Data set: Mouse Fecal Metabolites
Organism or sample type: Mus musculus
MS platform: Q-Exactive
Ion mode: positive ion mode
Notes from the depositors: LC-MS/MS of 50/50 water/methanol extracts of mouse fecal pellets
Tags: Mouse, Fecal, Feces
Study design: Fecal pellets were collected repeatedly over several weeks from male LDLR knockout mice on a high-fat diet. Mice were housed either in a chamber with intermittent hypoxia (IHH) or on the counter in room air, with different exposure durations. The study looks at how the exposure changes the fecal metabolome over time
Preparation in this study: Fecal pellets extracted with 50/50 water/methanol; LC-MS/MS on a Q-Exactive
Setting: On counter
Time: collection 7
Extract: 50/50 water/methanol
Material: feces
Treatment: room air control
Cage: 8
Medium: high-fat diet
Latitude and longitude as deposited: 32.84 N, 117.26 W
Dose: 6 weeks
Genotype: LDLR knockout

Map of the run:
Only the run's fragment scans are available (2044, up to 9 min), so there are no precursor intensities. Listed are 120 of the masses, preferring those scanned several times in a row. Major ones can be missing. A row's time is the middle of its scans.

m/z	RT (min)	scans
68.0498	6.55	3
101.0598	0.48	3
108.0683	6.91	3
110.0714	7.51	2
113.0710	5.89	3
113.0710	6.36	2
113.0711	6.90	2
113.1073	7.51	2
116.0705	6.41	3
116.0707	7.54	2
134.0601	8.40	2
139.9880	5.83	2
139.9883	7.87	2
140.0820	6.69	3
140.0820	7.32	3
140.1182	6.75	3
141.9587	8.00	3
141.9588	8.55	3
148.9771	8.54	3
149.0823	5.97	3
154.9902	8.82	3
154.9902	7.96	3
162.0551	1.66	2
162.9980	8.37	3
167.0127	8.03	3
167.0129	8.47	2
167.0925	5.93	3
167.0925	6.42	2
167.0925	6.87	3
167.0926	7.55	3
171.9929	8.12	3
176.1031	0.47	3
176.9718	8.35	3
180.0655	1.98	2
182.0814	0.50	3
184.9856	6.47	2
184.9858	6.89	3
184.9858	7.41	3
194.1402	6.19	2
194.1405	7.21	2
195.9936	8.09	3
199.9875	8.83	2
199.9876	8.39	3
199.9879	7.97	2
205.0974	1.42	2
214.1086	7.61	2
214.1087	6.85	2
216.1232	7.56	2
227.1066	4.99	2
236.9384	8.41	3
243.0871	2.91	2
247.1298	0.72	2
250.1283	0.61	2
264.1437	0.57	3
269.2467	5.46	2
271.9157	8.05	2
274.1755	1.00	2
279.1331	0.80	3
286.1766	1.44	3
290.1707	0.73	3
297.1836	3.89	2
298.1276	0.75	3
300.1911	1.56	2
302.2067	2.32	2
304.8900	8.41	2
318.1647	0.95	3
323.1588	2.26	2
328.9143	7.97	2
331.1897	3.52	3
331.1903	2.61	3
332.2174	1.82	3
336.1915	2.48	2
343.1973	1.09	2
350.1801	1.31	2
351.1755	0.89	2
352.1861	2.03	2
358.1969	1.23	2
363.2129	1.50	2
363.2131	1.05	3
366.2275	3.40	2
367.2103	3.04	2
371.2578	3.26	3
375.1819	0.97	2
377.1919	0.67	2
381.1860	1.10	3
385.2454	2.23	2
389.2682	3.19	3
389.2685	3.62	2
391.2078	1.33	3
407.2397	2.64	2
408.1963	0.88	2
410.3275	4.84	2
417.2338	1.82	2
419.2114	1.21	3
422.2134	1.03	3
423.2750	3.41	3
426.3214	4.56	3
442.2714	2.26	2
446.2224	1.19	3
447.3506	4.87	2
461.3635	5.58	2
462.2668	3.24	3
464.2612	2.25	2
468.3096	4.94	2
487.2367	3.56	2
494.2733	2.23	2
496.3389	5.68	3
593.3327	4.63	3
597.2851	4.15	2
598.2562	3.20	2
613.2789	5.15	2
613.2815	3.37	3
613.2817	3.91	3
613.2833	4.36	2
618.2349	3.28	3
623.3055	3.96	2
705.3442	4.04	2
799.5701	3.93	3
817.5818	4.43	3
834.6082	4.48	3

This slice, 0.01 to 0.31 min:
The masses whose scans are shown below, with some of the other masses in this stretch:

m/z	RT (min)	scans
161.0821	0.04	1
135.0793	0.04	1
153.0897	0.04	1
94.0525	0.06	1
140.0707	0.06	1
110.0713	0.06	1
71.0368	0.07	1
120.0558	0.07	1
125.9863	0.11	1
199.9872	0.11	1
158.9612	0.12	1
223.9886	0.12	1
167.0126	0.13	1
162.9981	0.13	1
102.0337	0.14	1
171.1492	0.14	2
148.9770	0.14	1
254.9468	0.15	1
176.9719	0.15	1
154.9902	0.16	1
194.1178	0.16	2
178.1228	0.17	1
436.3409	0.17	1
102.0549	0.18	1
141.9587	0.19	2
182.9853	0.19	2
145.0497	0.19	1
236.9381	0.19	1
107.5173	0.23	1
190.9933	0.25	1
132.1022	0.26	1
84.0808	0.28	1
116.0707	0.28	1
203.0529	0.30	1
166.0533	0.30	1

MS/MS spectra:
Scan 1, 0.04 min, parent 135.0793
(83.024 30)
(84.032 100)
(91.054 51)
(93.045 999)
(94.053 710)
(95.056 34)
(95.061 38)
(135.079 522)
Tentative composition C9H11O+. A better scan would help confirm this. Much of the strong signal is not assigned to this ion.

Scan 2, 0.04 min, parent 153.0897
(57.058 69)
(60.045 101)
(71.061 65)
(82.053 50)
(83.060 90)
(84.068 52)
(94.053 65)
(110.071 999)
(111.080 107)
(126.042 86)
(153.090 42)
C9H13O2+; most likely C9H12O2 as [M+H]+. No structure assigned.

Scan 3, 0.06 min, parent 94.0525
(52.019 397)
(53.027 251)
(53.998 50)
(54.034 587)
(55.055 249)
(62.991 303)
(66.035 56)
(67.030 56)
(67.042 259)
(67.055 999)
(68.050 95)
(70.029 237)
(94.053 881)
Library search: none. Formula: undetermined. Losses from the precursor: HCN to 67.042. Small ions: 67.030 C3H3N2+, 66.035 C4H4N+, 54.034 C3H4N+, 52.019 C3H2N+.

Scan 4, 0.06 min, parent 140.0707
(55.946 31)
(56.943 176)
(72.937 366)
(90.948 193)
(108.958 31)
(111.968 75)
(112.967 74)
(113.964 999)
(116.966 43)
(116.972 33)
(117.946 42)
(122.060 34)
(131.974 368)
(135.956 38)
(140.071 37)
Reads as inorganic or metal-containing ion.

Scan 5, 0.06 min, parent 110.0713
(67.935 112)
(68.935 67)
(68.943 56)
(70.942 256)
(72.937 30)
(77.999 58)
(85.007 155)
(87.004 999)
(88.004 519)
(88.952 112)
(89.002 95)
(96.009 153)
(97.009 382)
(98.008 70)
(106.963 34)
The ion is C5H8N3+. A better scan would help confirm this. Much of the strong signal is not assigned to this ion.

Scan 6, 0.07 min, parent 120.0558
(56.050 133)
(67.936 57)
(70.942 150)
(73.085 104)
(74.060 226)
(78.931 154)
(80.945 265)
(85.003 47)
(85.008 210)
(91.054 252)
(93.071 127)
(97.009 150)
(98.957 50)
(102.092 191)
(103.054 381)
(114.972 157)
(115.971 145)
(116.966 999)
The ion is C6H6N3+. A better scan would help confirm this. Much of the strong signal is not assigned to this ion.

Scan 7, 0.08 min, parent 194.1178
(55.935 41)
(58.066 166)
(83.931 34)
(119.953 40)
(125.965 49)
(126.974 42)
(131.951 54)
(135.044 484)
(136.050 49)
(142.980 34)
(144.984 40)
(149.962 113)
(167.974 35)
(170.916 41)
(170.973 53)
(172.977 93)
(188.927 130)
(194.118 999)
C11H16NO2+; most likely C11H15NO2 as [M+H]+. No structure assigned.
Annotated peaks: 194.118: precursor; 135.044: C8H7O2+ (C3H9N lost); 58.066: C3H8N+

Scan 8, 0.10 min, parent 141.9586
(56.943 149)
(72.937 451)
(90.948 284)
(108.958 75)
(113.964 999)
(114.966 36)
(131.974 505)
Reads as inorganic or metal-containing ion.

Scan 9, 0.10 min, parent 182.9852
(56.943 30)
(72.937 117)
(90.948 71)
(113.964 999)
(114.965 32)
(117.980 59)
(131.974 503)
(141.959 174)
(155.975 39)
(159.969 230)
Reads as inorganic or metal-containing ion.

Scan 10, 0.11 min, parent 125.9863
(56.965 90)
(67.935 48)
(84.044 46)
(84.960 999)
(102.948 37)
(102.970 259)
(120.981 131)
Likely calcium adduct ion: CaC3H4NO2+.

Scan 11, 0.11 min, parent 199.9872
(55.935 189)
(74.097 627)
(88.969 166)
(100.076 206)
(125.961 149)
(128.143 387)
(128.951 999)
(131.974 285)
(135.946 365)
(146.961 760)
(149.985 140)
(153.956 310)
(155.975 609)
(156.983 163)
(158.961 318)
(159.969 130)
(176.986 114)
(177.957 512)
Reads as inorganic or metal-containing ion.

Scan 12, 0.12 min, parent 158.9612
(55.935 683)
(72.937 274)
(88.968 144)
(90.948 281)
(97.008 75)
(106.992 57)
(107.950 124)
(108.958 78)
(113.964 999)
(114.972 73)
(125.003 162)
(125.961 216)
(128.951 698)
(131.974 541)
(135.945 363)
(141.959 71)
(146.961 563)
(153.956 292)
Reads as inorganic or metal-containing ion.

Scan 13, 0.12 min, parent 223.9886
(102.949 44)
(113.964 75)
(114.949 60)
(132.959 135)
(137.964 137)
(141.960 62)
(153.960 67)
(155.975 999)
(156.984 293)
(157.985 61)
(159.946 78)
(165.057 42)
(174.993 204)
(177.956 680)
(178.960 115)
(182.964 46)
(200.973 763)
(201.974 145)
Reads as inorganic or metal-containing ion.

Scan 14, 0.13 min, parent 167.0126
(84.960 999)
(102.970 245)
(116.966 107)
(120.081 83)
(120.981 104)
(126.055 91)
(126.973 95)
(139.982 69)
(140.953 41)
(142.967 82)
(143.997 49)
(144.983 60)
Likely calcium adduct ion: CaC5H7N2O2+.

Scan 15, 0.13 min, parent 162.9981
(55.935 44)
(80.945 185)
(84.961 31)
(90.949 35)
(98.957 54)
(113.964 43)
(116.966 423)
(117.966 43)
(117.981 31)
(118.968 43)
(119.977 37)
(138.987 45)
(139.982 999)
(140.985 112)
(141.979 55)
Reads as inorganic or metal-containing ion.

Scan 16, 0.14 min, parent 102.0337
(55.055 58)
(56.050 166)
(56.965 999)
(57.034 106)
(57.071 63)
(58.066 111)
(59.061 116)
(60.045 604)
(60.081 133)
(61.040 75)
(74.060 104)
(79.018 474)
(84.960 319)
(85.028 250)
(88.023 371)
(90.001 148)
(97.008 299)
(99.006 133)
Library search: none. Formula: undetermined.

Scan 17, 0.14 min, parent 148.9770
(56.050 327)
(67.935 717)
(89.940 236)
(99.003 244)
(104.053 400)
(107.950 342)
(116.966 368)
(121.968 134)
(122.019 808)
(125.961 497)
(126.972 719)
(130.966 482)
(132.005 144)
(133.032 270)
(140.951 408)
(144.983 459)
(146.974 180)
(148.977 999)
Reads as inorganic or metal-containing ion.

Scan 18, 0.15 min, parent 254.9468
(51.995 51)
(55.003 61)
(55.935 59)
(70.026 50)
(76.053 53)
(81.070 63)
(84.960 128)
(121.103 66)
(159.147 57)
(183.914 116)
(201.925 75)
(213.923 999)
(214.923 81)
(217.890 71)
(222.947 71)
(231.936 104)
Reads as inorganic or metal-containing ion.

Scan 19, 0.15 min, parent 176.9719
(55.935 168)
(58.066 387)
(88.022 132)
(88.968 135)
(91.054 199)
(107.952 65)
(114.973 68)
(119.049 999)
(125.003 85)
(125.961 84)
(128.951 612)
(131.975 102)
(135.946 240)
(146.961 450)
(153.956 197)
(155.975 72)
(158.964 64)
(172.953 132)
Reads as inorganic or metal-containing ion.

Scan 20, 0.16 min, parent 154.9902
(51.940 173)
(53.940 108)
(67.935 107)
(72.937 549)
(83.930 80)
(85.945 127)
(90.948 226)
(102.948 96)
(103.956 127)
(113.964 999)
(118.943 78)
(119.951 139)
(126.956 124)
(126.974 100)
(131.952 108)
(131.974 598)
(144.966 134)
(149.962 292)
Reads as inorganic or metal-containing ion.

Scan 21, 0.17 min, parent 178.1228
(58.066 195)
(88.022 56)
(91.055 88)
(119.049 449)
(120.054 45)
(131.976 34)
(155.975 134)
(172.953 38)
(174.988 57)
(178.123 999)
The ion is C11H16NO+. A better scan would help confirm this.
Candidates for C11H16NO [M]+, with the chance of each: 9% (2-formylphenyl)methyl-trimethylazanium, C[N+](C)(C)Cc1ccccc1C=O; 8% (3-formylphenyl)methyl-trimethylazanium, C[N+](C)(C)Cc1cccc(C=O)c1; 6% trimethyl(phenacyl)azanium, C[N+](C)(C)CC(=O)c1ccccc1; 77% not listed
Annotated peaks: 178.123: precursor; 119.049: C8H7O+ (C3H9N lost); 91.055: C7H7+ (C4H9NO lost); 58.066: C3H8N+

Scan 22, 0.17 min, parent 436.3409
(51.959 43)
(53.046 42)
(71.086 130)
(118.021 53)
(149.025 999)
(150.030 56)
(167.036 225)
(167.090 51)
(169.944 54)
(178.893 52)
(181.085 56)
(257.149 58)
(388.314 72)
Tentative composition C26H46NO4+. A better scan would help confirm this.

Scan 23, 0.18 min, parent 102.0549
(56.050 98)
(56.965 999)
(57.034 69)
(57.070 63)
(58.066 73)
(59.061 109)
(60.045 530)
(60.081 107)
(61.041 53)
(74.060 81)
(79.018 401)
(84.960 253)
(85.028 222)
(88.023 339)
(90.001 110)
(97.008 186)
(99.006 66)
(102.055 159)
Tentative composition C4H8NO2+. Much of the strong signal is not assigned to this ion.

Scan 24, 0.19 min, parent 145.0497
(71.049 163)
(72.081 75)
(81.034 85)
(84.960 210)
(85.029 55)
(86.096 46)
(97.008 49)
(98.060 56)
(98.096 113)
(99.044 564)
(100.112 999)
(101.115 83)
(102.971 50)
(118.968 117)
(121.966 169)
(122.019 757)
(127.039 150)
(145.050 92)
The ion is C6H9O4+. Much of the strong signal is not assigned to this ion.

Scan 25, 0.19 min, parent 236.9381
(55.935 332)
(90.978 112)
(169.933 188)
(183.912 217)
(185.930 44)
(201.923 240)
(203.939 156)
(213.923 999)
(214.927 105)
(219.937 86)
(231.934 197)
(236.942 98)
Reads as inorganic or metal-containing ion.

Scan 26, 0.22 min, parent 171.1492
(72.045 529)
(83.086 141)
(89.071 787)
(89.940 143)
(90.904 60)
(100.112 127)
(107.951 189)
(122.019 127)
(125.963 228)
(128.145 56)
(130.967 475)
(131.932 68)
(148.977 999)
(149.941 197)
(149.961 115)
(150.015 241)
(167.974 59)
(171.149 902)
Tentative composition C9H19N2O+. Much of the strong signal is not assigned to this ion.

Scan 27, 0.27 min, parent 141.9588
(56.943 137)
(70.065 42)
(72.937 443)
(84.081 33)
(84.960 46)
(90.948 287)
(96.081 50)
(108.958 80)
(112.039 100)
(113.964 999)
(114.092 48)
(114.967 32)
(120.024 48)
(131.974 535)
Likely iron adduct ion: FeC3H4NO2+.

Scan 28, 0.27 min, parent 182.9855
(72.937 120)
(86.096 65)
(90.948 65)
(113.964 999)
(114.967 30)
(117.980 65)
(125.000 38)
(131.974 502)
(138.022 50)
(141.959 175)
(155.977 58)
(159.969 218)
Reads as inorganic or metal-containing ion.

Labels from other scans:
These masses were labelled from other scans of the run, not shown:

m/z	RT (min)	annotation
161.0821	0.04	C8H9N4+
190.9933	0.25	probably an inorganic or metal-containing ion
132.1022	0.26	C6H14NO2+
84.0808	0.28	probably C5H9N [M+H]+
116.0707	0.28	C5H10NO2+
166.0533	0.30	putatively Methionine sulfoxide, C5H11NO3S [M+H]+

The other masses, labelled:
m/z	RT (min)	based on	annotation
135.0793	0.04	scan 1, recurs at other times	tentatively C9H11O+ (the spectrum may be mixed) (perhaps background, or a peak's tail)
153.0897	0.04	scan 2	probably C9H12O2 [M+H]+
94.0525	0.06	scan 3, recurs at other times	unknown (perhaps background, or a peak's tail)
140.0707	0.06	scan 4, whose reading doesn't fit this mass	unknown
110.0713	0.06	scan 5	probably C5H8N3+ (the spectrum may be mixed)
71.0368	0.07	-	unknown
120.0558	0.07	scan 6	probably C6H6N3+ (the spectrum may be mixed)
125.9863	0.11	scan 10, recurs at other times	probably a calcium adduct ion (perhaps background, or a peak's tail)
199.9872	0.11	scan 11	probably an inorganic or metal-containing ion
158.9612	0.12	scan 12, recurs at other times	probably an inorganic or metal-containing ion (perhaps background, or a peak's tail)
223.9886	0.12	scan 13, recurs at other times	probably an inorganic or metal-containing ion (perhaps background, or a peak's tail)
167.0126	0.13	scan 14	probably a calcium adduct ion
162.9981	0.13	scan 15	probably an inorganic or metal-containing ion
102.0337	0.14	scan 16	unknown
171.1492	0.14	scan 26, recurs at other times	tentatively C9H19N2O+ (the spectrum may be mixed) (perhaps background, or a peak's tail)
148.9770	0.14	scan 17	probably an inorganic or metal-containing ion
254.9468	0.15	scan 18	probably an inorganic or metal-containing ion
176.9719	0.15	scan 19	probably an inorganic or metal-containing ion
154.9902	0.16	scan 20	probably an inorganic or metal-containing ion
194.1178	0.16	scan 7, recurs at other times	probably C11H15NO2 [M+H]+ (perhaps background, or a peak's tail)
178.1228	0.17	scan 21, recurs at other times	probably C11H16NO+ (perhaps background, or a peak's tail)
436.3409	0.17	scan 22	tentatively C26H46NO4+
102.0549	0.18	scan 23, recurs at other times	tentatively C4H8NO2+ (the spectrum may be mixed) (perhaps background, or a peak's tail)
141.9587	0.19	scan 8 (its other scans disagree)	probably an inorganic or metal-containing ion
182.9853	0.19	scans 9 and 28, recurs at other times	probably an inorganic or metal-containing ion (perhaps background, or a peak's tail)
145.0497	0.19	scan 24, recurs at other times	probably C6H9O4+ (the spectrum may be mixed) (perhaps background, or a peak's tail)
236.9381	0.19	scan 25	probably an inorganic or metal-containing ion
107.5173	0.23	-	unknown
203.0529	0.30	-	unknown